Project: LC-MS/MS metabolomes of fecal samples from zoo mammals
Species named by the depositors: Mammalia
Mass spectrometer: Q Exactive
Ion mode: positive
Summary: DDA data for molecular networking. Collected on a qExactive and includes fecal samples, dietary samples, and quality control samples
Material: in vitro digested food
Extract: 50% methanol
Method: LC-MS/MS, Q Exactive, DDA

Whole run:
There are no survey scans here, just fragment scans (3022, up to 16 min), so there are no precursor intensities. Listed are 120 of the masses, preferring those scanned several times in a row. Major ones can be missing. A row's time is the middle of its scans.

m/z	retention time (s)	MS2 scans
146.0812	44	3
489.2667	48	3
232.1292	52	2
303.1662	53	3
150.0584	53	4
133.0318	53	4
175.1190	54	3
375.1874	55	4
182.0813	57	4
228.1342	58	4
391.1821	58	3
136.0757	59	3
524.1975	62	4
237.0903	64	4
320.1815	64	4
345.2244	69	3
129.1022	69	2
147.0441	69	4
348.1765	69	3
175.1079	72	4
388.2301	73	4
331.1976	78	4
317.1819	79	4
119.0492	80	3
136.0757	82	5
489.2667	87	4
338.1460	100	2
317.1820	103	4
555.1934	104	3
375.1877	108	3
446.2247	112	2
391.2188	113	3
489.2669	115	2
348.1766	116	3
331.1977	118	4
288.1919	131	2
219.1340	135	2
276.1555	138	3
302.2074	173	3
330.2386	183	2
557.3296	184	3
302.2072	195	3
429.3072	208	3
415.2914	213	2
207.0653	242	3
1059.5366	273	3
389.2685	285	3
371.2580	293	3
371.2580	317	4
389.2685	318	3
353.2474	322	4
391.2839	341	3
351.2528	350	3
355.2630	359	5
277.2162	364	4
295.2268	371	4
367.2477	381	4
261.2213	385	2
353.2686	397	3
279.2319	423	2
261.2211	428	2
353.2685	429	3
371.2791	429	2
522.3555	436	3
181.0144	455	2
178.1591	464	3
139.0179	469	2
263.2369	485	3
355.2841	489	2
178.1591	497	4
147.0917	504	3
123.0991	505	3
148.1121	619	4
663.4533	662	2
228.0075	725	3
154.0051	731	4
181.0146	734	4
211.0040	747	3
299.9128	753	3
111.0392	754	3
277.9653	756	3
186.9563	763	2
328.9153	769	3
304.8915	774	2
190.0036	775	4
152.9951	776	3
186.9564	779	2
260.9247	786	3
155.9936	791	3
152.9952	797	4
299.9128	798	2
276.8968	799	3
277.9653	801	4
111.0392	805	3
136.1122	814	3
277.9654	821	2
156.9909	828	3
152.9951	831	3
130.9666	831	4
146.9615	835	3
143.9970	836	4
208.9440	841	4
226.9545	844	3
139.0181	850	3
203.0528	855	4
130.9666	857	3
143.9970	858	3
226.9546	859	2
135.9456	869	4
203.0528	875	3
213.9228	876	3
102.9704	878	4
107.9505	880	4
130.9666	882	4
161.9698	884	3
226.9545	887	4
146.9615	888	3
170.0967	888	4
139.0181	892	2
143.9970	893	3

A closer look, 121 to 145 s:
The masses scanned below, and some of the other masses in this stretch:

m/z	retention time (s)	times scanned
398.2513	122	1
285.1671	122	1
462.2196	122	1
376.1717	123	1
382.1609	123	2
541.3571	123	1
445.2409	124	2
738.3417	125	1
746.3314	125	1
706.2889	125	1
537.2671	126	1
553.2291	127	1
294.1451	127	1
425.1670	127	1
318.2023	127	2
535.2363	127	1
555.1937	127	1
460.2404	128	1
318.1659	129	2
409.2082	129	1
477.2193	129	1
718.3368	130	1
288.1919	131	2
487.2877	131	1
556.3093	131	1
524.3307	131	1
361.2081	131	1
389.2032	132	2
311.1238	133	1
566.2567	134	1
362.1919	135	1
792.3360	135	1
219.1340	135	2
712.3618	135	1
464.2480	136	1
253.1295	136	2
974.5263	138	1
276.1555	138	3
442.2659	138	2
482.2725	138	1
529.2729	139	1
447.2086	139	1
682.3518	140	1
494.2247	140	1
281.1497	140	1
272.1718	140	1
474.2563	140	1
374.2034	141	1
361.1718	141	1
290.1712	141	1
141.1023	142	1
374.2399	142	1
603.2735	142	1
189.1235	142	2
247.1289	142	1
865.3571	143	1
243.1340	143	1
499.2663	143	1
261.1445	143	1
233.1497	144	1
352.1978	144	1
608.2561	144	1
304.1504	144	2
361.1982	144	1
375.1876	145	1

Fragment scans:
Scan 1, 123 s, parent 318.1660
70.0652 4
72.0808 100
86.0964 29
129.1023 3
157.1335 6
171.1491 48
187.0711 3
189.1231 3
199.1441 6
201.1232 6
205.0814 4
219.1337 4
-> Ion C13H24N3O6+, likely [M+H]+ of C13H23N3O6; structure open. Confidence 0.95.
Candidates for C13H23N3O6 [M+H]+, with the chance of each: 9% Ala-Val-Glu, CC(N)C(=O)NC(C(=O)NC(CCC(=O)O)C(=O)O)C(C)C | 7% Val-Ala-Glu, CC(NC(=O)C(N)C(C)C)C(=O)NC(CCC(=O)O)C(=O)O | 3% Gly-Ile-Glu, CCC(C)C(NC(=O)CN)C(=O)NC(CCC(=O)O)C(=O)O | 81% something else
Assigned peaks: 72.0808 = C4H10N+ | 86.0964 = C5H12N+ | 157.1335 = C8H17N2O+ | 171.1491 = C9H19N2O+ | 199.1441 = C10H19N2O2+ | 201.1232 = C9H17N2O3+ | 219.1337 = C9H19N2O4+ (C4H5NO2 lost)

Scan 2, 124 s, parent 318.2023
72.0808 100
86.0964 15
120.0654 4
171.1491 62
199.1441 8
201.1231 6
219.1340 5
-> Ion C14H28N3O5+, likely [M+H]+ of C14H27N3O5; structure open. Confidence 0.97.
Assigned peaks: 72.0808 = C4H10N+ | 86.0964 = C5H12N+ | 171.1491 = C9H19N2O+ | 199.1441 = C10H19N2O2+ | 201.1231 = C9H17N2O3+ | 219.1340 = C9H19N2O4+ (C5H9NO lost)

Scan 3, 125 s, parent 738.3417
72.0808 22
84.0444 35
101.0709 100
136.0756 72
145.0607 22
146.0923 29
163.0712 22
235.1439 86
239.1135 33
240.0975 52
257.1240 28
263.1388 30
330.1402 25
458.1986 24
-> Best ion formula, uncertain: C31H48N9O12+. Confidence 0.53.
Assigned peaks: 72.0808 = C4H10N+ | 84.0444 = C4H6NO+ | 101.0709 = C4H9N2O+ | 136.0756 = C8H10NO+ | 145.0607 = C5H9N2O3+ | 146.0923 = C5H12N3O2+ | 163.0712 = C5H11N2O4+ | 235.1439 = C13H19N2O2+ | 240.0975 = C10H14N3O4+ | 263.1388 = C14H19N2O3+

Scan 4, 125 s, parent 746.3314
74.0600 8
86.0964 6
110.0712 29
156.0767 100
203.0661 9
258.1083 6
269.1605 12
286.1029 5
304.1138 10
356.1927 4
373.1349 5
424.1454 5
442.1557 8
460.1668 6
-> Fragments with one fitting formula: 156.0767 C6H10N3O2+, 110.0712 C5H8N3+, 86.0964 C5H12N+, 74.0600 C3H8NO+. Formula: undetermined. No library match.

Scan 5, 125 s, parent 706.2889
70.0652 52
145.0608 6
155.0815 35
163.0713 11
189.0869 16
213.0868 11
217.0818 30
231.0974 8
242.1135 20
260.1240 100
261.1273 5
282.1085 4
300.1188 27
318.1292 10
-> Ion C27H44N7O15+, likely [M+H]+ of C27H43N7O15; structure open. Confidence 0.97. Class: Polypeptides.
Assigned peaks: 70.0652 = C4H8N+ | 145.0608 = C5H9N2O3+ | 155.0815 = C7H11N2O2+ | 163.0713 = C5H11N2O4+ | 189.0869 = C7H13N2O4+ | 213.0868 = C9H13N2O4+ | 217.0818 = C8H13N2O5+ | 231.0974 = C9H15N2O5+ | 242.1135 = C10H16N3O4+ | 260.1240 = C10H18N3O5+ | 282.1085 = C12H16N3O5+ | 300.1188 = C12H18N3O6+ | 318.1292 = C12H20N3O7+

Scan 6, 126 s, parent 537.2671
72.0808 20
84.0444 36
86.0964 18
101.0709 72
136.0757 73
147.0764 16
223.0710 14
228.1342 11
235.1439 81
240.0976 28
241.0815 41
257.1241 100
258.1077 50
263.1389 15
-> Best ion formula, uncertain: C24H37N6O8+. Confidence 0.85. Class: Polypeptides.
Candidates for C24H36N6O8 [M+H]+, with the chance of each: 5% CC(C)C(NC(=O)C(N)Cc1ccc(O)cc1)C(=O)NC(CCC(N)=O)C(=O)NC(CCC(N)=O)C(=O)O (in silico) | 5% CC(C)C(N)C(=O)NC(Cc1ccc(O)cc1)C(=O)NC(CCC(N)=O)C(=O)NC(CCC(N)=O)C(=O)O (in silico) | 90% something else
Assigned peaks: 72.0808 = C4H10N+ | 84.0444 = C4H6NO+ | 86.0964 = C5H12N+ | 101.0709 = C4H9N2O+ | 136.0757 = C8H10NO+ | 147.0764 = C5H11N2O3+ | 223.0710 = C10H11N2O4+ | 228.1342 = C10H18N3O3+ | 235.1439 = C13H19N2O2+ | 240.0976 = C10H14N3O4+ | 241.0815 = C10H13N2O5+ | 257.1241 = C10H17N4O4+ | 258.1077 = C10H16N3O5+ | 263.1389 = C14H19N2O3+

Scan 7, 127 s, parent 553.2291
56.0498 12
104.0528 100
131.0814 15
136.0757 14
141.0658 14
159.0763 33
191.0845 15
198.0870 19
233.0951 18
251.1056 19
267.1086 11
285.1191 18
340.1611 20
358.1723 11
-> Ion C20H37N6O10S+, likely [M+H]+ of C20H36N6O10S; structure open. Confidence 0.78.
Assigned peaks: 56.0498 = C3H6N+ | 104.0528 = C4H10NS+ | 131.0814 = C5H11N2O2+ | 136.0757 = C8H10NO+ | 141.0658 = C6H9N2O2+ | 159.0763 = C6H11N2O3+ | 191.0845 = C7H15N2O2S+ | 198.0870 = C8H12N3O3+ | 251.1056 = C9H19N2O4S+ | 267.1086 = C11H15N4O4+ | 285.1191 = C11H17N4O5+ | 358.1723 = C14H24N5O6+

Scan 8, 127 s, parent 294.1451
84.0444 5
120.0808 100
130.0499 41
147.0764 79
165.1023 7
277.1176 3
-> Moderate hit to Phe-Gln, NC(=O)CCC(NC(=O)C(N)Cc1ccccc1)C(=O)O; C14H19N3O4 as [M+H]+. The formula is firmer than the structure.
Assigned peaks: 84.0444 = C4H6NO+ | 120.0808 = C8H10N+ | 130.0499 = C5H8NO3+ | 147.0764 = C5H11N2O3+ | 165.1023 = C9H13N2O+ | 277.1176 = C14H17N2O4+ (NH3 lost)

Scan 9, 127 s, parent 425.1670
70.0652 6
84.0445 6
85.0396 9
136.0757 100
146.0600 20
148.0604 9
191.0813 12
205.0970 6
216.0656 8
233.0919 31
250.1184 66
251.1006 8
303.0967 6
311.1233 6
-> Likely Asn-Tyr-Glu, NC(=O)CC(N)C(=O)NC(Cc1ccc(O)cc1)C(=O)NC(CCC(=O)O)C(=O)O or a close isomer (C18H24N4O8, [M+H]+). Confidence 0.74.
Assigned peaks: 70.0652 = C4H8N+ | 84.0445 = C4H6NO+ | 85.0396 = C3H5N2O+ | 136.0757 = C8H10NO+ | 146.0600 = C9H8NO+ | 148.0604 = C5H10NO4+ | 191.0813 = C10H11N2O2+ | 205.0970 = C11H13N2O2+ | 216.0656 = C12H10NO3+ | 233.0919 = C12H13N2O3+ | 250.1184 = C12H16N3O3+ | 303.0967 = C15H15N2O5+ | 311.1233 = C14H19N2O6+

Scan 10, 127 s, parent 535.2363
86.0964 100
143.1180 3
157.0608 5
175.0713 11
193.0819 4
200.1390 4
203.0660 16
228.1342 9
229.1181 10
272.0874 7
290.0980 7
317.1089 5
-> Ion C20H35N6O11+, likely [M+H]+ of C20H34N6O11; structure open. Confidence 0.96.
Assigned peaks: 86.0964 = C5H12N+ | 157.0608 = C6H9N2O3+ | 175.0713 = C6H11N2O4+ | 193.0819 = C6H13N2O5+ | 203.0660 = C7H11N2O5+ | 228.1342 = C10H18N3O3+ | 229.1181 = C10H17N2O4+ | 272.0874 = C10H14N3O6+ | 290.0980 = C10H16N3O7+

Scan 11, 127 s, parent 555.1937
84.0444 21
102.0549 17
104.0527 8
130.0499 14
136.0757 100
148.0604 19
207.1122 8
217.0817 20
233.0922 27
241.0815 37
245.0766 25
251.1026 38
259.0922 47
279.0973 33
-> Ion C23H31N4O12+, likely [M+H]+ of C23H30N4O12; structure open. Confidence 1.00. Class: Polypeptides.
Candidates for C23H30N4O12 [M+H]+, with the chance of each: 18% NC(Cc1ccc(O)cc1)C(=O)NC(CC(=O)O)C(=O)NC(CCC(=O)O)C(=O)NC(CCC(=O)O)C(=O)O (in silico) | 82% something else
Assigned peaks: 84.0444 = C4H6NO+ | 102.0549 = C4H8NO2+ | 130.0499 = C5H8NO3+ | 136.0757 = C8H10NO+ | 148.0604 = C5H10NO4+ | 207.1122 = C11H15N2O2+ | 217.0817 = C8H13N2O5+ | 233.0922 = C12H13N2O3+ | 241.0815 = C10H13N2O5+ | 245.0766 = C9H13N2O6+ | 251.1026 = C12H15N2O4+ | 259.0922 = C10H15N2O6+ | 279.0973 = C13H15N2O5+

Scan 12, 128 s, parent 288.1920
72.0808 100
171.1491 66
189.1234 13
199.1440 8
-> Ion C13H26N3O4+, likely [M+H]+ of C13H25N3O4; structure open. Confidence 0.99.
Candidates for C13H25N3O4 [M+H]+, with the chance of each: 27% Val-Val-Ala, CC(NC(=O)C(NC(=O)C(N)C(C)C)C(C)C)C(=O)O | 7% Val-Ala-Val, CC(NC(=O)C(N)C(C)C)C(=O)NC(C(=O)O)C(C)C | 66% something else
Assigned peaks: 72.0808 = C4H10N+ | 171.1491 = C9H19N2O+ | 189.1234 = C8H17N2O3+ (C5H9NO lost) | 199.1440 = C10H19N2O2+ (C3H7NO2 lost)

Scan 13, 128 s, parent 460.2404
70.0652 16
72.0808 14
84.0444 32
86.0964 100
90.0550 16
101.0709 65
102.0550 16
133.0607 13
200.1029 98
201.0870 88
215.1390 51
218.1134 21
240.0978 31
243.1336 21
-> Best ion formula, uncertain: C19H34N5O8+. Confidence 0.60.
Assigned peaks: 70.0652 = C4H8N+ | 72.0808 = C4H10N+ | 84.0444 = C4H6NO+ | 86.0964 = C5H12N+ | 90.0550 = C3H8NO2+ | 101.0709 = C4H9N2O+ | 102.0550 = C4H8NO2+ | 133.0607 = C4H9N2O3+ | 200.1029 = C8H14N3O3+ | 201.0870 = C8H13N2O4+ | 215.1390 = C10H19N2O3+ | 218.1134 = C8H16N3O4+ | 240.0978 = C10H14N3O4+ | 243.1336 = C11H19N2O4+

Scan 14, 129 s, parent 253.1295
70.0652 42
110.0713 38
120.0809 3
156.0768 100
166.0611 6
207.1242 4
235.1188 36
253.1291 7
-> Likely Pro-His, O=C(O)C(Cc1cnc[nH]1)NC(=O)C1CCCN1 or a close isomer (C11H16N4O3, [M+H]+). Confidence 0.76.
Assigned peaks: 70.0652 = C4H8N+ | 110.0713 = C5H8N3+ | 156.0768 = C6H10N3O2+ (C5H7NO lost) | 166.0611 = C7H8N3O2+ (C4H9NO lost) | 207.1242 = C10H15N4O+ (CH2O2 lost) | 235.1188 = C11H15N4O2+ (H2O lost) | 253.1291 = precursor

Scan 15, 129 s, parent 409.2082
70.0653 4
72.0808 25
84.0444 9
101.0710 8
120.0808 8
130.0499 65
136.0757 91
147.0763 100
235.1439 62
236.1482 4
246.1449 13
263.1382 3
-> Ion C19H29N4O6+, likely [M+H]+ of C19H28N4O6; structure open. Confidence 1.00.
Candidates for C19H28N4O6 [M+H]+, with the chance of each: 45% Tyr-Val-Gln, CC(C)C(NC(=O)C(N)Cc1ccc(O)cc1)C(=O)NC(CCC(N)=O)C(=O)O | 55% something else
Assigned peaks: 70.0653 = C4H8N+ | 72.0808 = C4H10N+ | 84.0444 = C4H6NO+ | 101.0710 = C4H9N2O+ | 120.0808 = C8H10N+ | 130.0499 = C5H8NO3+ | 136.0757 = C8H10NO+ | 147.0763 = C5H11N2O3+ | 235.1439 = C13H19N2O2+ | 246.1449 = C10H20N3O4+

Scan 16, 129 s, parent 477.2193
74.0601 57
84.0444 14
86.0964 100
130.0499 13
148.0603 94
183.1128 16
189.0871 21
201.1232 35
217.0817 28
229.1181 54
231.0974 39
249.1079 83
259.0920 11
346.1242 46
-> Ion C19H33N4O10+, likely [M+H]+ of C19H32N4O10; structure open. Confidence 1.00.
Candidates for C19H32N4O10 [M+H]+, with the chance of each: 15% CC(C)CC(N)C(=O)NC(CC(=O)O)C(=O)NC(C(=O)NC(CCC(=O)O)C(=O)O)C(C)O (in silico) | 85% something else
Assigned peaks: 74.0601 = C3H8NO+ | 84.0444 = C4H6NO+ | 86.0964 = C5H12N+ | 130.0499 = C5H8NO3+ | 148.0603 = C5H10NO4+ | 183.1128 = C9H15N2O2+ | 189.0871 = C7H13N2O4+ | 201.1232 = C9H17N2O3+ | 217.0817 = C8H13N2O5+ | 229.1181 = C10H17N2O4+ | 231.0974 = C9H15N2O5+ | 249.1079 = C9H17N2O6+ | 259.0920 = C10H15N2O6+ | 346.1242 = C13H20N3O8+

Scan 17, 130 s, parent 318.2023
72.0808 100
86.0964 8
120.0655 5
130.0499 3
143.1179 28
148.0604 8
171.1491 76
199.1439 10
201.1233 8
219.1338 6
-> Ion C14H28N3O5+, likely [M+H]+ of C14H27N3O5; structure open. Confidence 0.96.
Assigned peaks: 72.0808 = C4H10N+ | 86.0964 = C5H12N+ | 120.0655 = C4H10NO3+ | 143.1179 = C7H15N2O+ | 148.0604 = C5H10NO4+ | 171.1491 = C9H19N2O+ | 199.1439 = C10H19N2O2+ | 201.1233 = C9H17N2O3+ | 219.1338 = C9H19N2O4+ (C5H9NO lost)

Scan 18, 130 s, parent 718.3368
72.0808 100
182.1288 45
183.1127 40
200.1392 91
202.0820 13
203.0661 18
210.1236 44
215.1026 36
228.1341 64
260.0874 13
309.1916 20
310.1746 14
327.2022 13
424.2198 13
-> Fragments with one fitting formula: 72.0808 C4H10N+. Formula: undetermined. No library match.

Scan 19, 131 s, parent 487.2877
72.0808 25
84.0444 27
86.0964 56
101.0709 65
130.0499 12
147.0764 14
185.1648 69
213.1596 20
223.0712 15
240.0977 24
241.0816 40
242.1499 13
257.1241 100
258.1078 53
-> Ion C21H39N6O7+, likely [M+H]+ of C21H38N6O7; structure open. Confidence 0.99. Class: Polypeptides.
Candidates for C21H38N6O7 [M+H]+, with the chance of each: 14% CC(C)CC(NC(=O)C(N)C(C)C)C(=O)NC(CCC(N)=O)C(=O)NC(CCC(N)=O)C(=O)O (in silico) | 9% CCC(C)C(NC(=O)C(N)C(C)C)C(=O)NC(CCC(N)=O)C(=O)NC(CCC(N)=O)C(=O)O (in silico) | 77% something else
Assigned peaks: 72.0808 = C4H10N+ | 84.0444 = C4H6NO+ | 86.0964 = C5H12N+ | 101.0709 = C4H9N2O+ | 130.0499 = C5H8NO3+ | 147.0764 = C5H11N2O3+ | 185.1648 = C10H21N2O+ | 213.1596 = C11H21N2O2+ | 223.0712 = C10H11N2O4+ | 240.0977 = C10H14N3O4+ | 241.0816 = C10H13N2O5+ | 242.1499 = C11H20N3O3+ | 257.1241 = C10H17N4O4+ | 258.1078 = C10H16N3O5+

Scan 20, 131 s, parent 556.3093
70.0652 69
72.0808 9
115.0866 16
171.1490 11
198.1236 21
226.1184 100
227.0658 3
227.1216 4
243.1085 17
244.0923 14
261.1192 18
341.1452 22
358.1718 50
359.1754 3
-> Best ion formula, uncertain: C24H42N7O8+. Confidence 0.69.
Assigned peaks: 70.0652 = C4H8N+ | 72.0808 = C4H10N+ | 115.0866 = C5H11N2O+ | 171.1490 = C9H19N2O+ | 198.1236 = C9H16N3O2+ | 226.1184 = C10H16N3O3+ | 243.1085 = C9H15N4O4+ | 244.0923 = C9H14N3O5+ | 261.1192 = C9H17N4O5+ | 341.1452 = C14H21N4O6+ | 358.1718 = C14H24N5O6+

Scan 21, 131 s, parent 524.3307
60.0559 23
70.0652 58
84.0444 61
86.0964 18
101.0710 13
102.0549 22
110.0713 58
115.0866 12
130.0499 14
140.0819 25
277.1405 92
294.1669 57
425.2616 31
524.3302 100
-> Fragments with one fitting formula: 140.0819 C6H10N3O+, 130.0499 C5H8NO3+, 115.0866 C5H11N2O+, 110.0713 C5H8N3+, 102.0549 C4H8NO2+, 101.0710 C4H9N2O+, 86.0964 C5H12N+, 84.0444 C4H6NO+, 70.0652 C4H8N+. Formula: undetermined. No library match.

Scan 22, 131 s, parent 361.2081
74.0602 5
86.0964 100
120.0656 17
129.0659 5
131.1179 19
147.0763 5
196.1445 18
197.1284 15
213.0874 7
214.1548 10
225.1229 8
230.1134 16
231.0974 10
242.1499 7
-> Ion C15H29N4O6+, likely [M+H]+ of C15H28N4O6; structure open. Confidence 0.95.
Candidates for C15H28N4O6 [M+H]+, with the chance of each: 11% Gln-Leu-Thr, CC(C)CC(NC(=O)C(N)CCC(N)=O)C(=O)NC(C(=O)O)C(C)O | 8% Gln-Ile-Thr, CCC(C)C(NC(=O)C(N)CCC(N)=O)C(=O)NC(C(=O)O)C(C)O | 81% something else
Assigned peaks: 74.0602 = C3H8NO+ | 86.0964 = C5H12N+ | 120.0656 = C4H10NO3+ | 129.0659 = C5H9N2O2+ | 131.1179 = C6H15N2O+ | 147.0763 = C5H11N2O3+ | 196.1445 = C10H18N3O+ | 197.1284 = C10H17N2O2+ | 213.0874 = C9H13N2O4+ | 214.1548 = C10H20N3O2+ | 225.1229 = C11H17N2O3+ | 230.1134 = C9H16N3O4+ | 231.0974 = C9H15N2O5+ | 242.1499 = C11H20N3O3+

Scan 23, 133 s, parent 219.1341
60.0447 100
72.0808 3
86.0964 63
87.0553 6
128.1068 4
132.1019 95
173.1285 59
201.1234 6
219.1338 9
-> Serylleucine, C9H18N2O4, [M+H]+, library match (level 2). SMILES CC(C)CC(NC(=O)C(N)CO)C(=O)O Isomers are not excluded.
Assigned peaks: 60.0447 = C2H6NO+ | 72.0808 = C4H10N+ | 86.0964 = C5H12N+ | 87.0553 = C3H7N2O+ | 128.1068 = C7H14NO+ (C2H5NO3 lost) | 132.1019 = C6H14NO2+ (C3H5NO2 lost) | 173.1285 = C8H17N2O2+ (CH2O2 lost) | 201.1234 = C9H17N2O3+ (H2O lost) | 219.1338 = precursor

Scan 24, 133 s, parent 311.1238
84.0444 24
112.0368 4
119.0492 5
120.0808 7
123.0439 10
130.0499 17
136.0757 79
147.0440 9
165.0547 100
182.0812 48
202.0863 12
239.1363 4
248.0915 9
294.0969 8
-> Level 2: Glutamyltyrosine | C14H18N2O6 | [M+H]+ | NC(CCC(O)=NC(Cc1ccc(O)cc1)C(=O)O)C(=O)O.
Assigned peaks: 84.0444 = C4H6NO+ | 119.0492 = C8H7O+ | 123.0439 = C7H7O2+ | 130.0499 = C5H8NO3+ | 136.0757 = C8H10NO+ tyrosine immonium | 147.0440 = C9H7O2+ | 165.0547 = C9H9O3+ from *C(Cc1ccc(O)cc1)C(=O)O | 182.0812 = C9H12NO3+ | 202.0863 = C12H12NO2+ | 248.0915 = C13H14NO4+ (CH5NO2 lost) | 294.0969 = C14H16NO6+ (NH3 lost)

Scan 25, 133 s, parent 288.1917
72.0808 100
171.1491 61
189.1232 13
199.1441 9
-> Ion C13H26N3O4+, likely [M+H]+ of C13H25N3O4; structure open. Confidence 0.98.
Candidates for C13H25N3O4 [M+H]+, with the chance of each: 27% Val-Val-Ala, CC(NC(=O)C(NC(=O)C(N)C(C)C)C(C)C)C(=O)O | 7% Val-Ala-Val, CC(NC(=O)C(N)C(C)C)C(=O)NC(C(=O)O)C(C)C | 66% something else
Assigned peaks: 72.0808 = C4H10N+ | 171.1491 = C9H19N2O+ | 189.1232 = C8H17N2O3+ (C5H9NO lost) | 199.1441 = C10H19N2O2+ (C3H7NO2 lost)

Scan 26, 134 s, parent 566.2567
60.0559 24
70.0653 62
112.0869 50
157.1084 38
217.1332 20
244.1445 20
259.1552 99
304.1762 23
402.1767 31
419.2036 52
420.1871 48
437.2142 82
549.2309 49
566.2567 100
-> Ion C24H36N7O9+, likely [M+H]+ of C24H35N7O9; structure open. Confidence 0.72.
Assigned peaks: 70.0653 = C4H8N+ | 112.0869 = C5H10N3+ | 157.1084 = C6H13N4O+ | 217.1332 = C13H17N2O+ | 244.1445 = C14H18N3O+ | 259.1552 = C14H19N4O+ | 420.1871 = C19H26N5O6+ | 437.2142 = C19H29N6O6+ | 549.2309 = C24H33N6O9+ (NH3 lost) | 566.2567 = precursor

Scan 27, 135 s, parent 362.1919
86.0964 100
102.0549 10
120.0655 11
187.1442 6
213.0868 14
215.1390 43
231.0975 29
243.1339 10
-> Ion C15H28N3O7+, likely [M+H]+ of C15H27N3O7; structure open. Confidence 0.99.
Candidates for C15H27N3O7 [M+H]+, with the chance of each: 7% Leu-Glu-Thr, CC(C)CC(N)C(=O)NC(CCC(=O)O)C(=O)NC(C(=O)O)C(C)O | 3% Ile-Glu-Thr, CCC(C)C(N)C(=O)NC(CCC(=O)O)C(=O)NC(C(=O)O)C(C)O | 90% something else
Assigned peaks: 86.0964 = C5H12N+ | 102.0549 = C4H8NO2+ | 120.0655 = C4H10NO3+ | 187.1442 = C9H19N2O2+ | 213.0868 = C9H13N2O4+ | 215.1390 = C10H19N2O3+ | 231.0975 = C9H15N2O5+ | 243.1339 = C11H19N2O4+

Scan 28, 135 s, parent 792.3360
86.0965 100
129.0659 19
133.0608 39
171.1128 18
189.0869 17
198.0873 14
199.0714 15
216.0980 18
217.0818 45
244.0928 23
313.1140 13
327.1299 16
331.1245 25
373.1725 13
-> Fragments with one fitting formula: 171.1128 C8H15N2O2+, 129.0659 C5H9N2O2+, 86.0965 C5H12N+. Formula: undetermined. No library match.

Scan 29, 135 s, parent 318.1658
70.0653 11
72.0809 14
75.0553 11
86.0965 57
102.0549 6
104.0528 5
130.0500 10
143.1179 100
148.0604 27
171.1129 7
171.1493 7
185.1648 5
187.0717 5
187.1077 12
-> Ion C13H24N3O6+, likely [M+H]+ of C13H23N3O6; structure open. Confidence 0.98. Class: Polypeptides.
Candidates for C13H23N3O6 [M+H]+, with the chance of each: 44% Gly-Ile-Glu, CCC(C)C(NC(=O)CN)C(=O)NC(CCC(=O)O)C(=O)O | 56% something else
Assigned peaks: 70.0653 = C4H8N+ | 72.0809 = C4H10N+ | 75.0553 = C2H7N2O+ | 86.0965 = C5H12N+ | 102.0549 = C4H8NO2+ | 130.0500 = C5H8NO3+ | 143.1179 = C7H15N2O+ | 148.0604 = C5H10NO4+ | 171.1129 = C8H15N2O2+ | 171.1493 = C9H19N2O+ | 185.1648 = C10H21N2O+ | 187.0717 = C7H11N2O4+ | 187.1077 = C8H15N2O3+

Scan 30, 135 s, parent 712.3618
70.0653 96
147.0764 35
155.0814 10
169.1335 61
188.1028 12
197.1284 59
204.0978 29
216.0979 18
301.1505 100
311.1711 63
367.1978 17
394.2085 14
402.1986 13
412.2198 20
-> Formula C39H46FN7O5 ([M+H]+), rings plus double bonds: 20. No structure assigned.
Assigned peaks: 70.0653 = C4H8N+ | 147.0764 = C5H11N2O3+ | 155.0814 = C7H11N2O2+ | 169.1335 = C9H17N2O+ | 188.1028 = C7H14N3O3+ | 197.1284 = C10H17N2O2+ | 204.0978 = C7H14N3O4+ | 216.0979 = C8H14N3O4+ | 301.1505 = C12H21N4O5+ | 311.1711 = C14H23N4O4+ | 367.1978 = C17H27N4O5+ | 394.2085 = C18H28N5O5+ | 402.1986 = C25H25FN3O+

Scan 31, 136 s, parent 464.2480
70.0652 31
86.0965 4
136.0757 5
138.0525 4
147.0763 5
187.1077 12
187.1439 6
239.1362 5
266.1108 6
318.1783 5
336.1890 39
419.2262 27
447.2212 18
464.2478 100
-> Best ion formula, uncertain: C20H35N5NaO6+. Confidence 0.87.
Assigned peaks: 70.0652 = C4H8N+ | 86.0965 = C5H12N+ | 136.0757 = C8H10NO+ | 138.0525 = C5H9NNaO2+ | 147.0763 = C5H11N2O3+ | 187.1077 = C8H15N2O3+ | 187.1439 = C9H19N2O2+ | 239.1362 = C10H20N2NaO3+ | 266.1108 = C10H17N3NaO4+ | 318.1783 = C15H25N3NaO3+ | 336.1890 = C15H27N3NaO4+ | 419.2262 = C19H32N4NaO5+ (CH3NO lost) | 447.2212 = C20H32N4NaO6+ (NH3 lost) | 464.2478 = precursor

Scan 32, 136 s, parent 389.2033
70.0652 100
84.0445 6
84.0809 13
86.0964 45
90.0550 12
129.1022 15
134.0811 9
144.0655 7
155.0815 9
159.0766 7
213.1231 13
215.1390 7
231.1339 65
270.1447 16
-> Ion C16H29N4O7+, likely [M+H]+ of C16H28N4O7; structure open. Confidence 0.98.
Assigned peaks: 70.0652 = C4H8N+ | 84.0445 = C4H6NO+ | 84.0809 = C5H10N+ | 86.0964 = C5H12N+ | 90.0550 = C3H8NO2+ | 129.1022 = C6H13N2O+ | 134.0811 = C5H12NO3+ | 144.0655 = C6H10NO3+ | 155.0815 = C7H11N2O2+ | 159.0766 = C6H11N2O3+ | 213.1231 = C10H17N2O3+ | 215.1390 = C10H19N2O3+ | 231.1339 = C10H19N2O4+ | 270.1447 = C12H20N3O4+

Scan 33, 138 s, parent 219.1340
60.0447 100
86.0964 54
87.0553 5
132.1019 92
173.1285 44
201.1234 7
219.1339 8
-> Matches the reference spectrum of Serylleucine. Formula C9H18N2O4, ion [M+H]+, structure O=C(O)C(CC(C)C)NC(=O)C(N)CO. Stereochemistry is not determined.
Assigned peaks: 60.0447 = C2H6NO+ | 86.0964 = C5H12N+ | 87.0553 = C3H7N2O+ | 132.1019 = C6H14NO2+ (C3H5NO2 lost) | 173.1285 = C8H17N2O2+ (CH2O2 lost) | 201.1234 = C9H17N2O3+ (H2O lost) | 219.1339 = precursor

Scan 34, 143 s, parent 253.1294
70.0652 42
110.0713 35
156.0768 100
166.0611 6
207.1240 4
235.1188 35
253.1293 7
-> Ion formula C11H17N4O3+; adduct and structure open. Confidence 1.00. Class: Carboxylic acids and derivatives.
Assigned peaks: 70.0652 = C4H8N+ | 110.0713 = C5H8N3+ | 156.0768 = C6H10N3O2+ (C5H7NO lost) | 166.0611 = C7H8N3O2+ (C4H9NO lost) | 235.1188 = C11H15N4O2+ (H2O lost) | 253.1293 = precursor

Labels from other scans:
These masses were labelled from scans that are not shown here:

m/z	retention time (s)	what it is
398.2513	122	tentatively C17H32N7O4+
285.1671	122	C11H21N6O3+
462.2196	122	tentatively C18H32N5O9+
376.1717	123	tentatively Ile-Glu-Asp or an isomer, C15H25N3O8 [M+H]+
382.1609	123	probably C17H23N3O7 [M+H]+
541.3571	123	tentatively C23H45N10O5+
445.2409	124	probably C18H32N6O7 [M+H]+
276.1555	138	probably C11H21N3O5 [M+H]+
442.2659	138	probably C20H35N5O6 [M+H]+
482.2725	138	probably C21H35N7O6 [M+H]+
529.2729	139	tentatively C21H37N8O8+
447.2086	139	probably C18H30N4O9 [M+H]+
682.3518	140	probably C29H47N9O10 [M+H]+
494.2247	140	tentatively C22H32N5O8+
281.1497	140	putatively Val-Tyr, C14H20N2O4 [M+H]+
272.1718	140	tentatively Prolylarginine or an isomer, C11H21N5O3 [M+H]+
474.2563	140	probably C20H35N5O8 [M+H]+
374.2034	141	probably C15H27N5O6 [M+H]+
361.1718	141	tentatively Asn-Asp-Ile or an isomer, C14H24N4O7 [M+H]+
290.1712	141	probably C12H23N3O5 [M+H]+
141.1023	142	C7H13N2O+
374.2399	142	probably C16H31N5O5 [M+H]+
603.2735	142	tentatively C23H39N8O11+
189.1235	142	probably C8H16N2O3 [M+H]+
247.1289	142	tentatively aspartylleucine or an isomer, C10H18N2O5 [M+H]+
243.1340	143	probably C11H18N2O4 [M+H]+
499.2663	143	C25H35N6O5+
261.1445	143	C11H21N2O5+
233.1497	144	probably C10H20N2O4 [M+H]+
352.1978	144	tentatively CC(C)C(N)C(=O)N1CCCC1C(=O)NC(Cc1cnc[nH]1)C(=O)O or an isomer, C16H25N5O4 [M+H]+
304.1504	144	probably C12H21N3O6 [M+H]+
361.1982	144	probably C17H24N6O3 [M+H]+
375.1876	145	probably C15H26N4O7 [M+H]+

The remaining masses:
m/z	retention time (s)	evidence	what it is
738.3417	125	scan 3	tentatively C31H48N9O12+
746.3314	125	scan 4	unknown
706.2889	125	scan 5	probably C27H43N7O15 [M+H]+
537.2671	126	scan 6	tentatively C24H37N6O8+
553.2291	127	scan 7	probably C20H36N6O10S [M+H]+
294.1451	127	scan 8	tentatively Phe-Gln or an isomer, C14H19N3O4 [M+H]+
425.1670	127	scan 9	likely Asn-Tyr-Glu or an isomer, C18H24N4O8 [M+H]+
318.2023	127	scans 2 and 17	probably C14H27N3O5 [M+H]+
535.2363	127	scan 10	probably C20H34N6O11 [M+H]+
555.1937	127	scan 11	probably C23H30N4O12 [M+H]+
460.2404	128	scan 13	tentatively C19H34N5O8+
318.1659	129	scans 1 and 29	probably C13H23N3O6 [M+H]+
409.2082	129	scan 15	probably C19H28N4O6 [M+H]+
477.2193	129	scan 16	probably C19H32N4O10 [M+H]+
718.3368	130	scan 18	unknown
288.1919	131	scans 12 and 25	probably C13H25N3O4 [M+H]+
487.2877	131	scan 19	probably C21H38N6O7 [M+H]+
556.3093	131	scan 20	tentatively C24H42N7O8+
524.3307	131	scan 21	unknown
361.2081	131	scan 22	probably C15H28N4O6 [M+H]+
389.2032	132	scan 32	probably C16H28N4O7 [M+H]+
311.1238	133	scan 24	putatively Glutamyltyrosine, C14H18N2O6 [M+H]+
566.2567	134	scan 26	probably C24H35N7O9 [M+H]+
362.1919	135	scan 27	probably C15H27N3O7 [M+H]+
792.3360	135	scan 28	unknown
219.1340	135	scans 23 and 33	putatively Serylleucine or an isomer, C9H18N2O4 [M+H]+
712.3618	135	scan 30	probably C39H46FN7O5 [M+H]+
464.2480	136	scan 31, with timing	probably [M+Na]+ of the molecule that gives 442.2659 (C20H35N5O6)
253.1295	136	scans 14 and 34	likely Pro-His or an isomer, C11H16N4O3 [M+H]+
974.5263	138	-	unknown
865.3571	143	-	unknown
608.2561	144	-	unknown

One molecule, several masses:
- At 138 s, 2 masses probably come from one molecule, C20H35N5O6: 442.2659 [M+H]+ and 464.2480 [M+Na]+.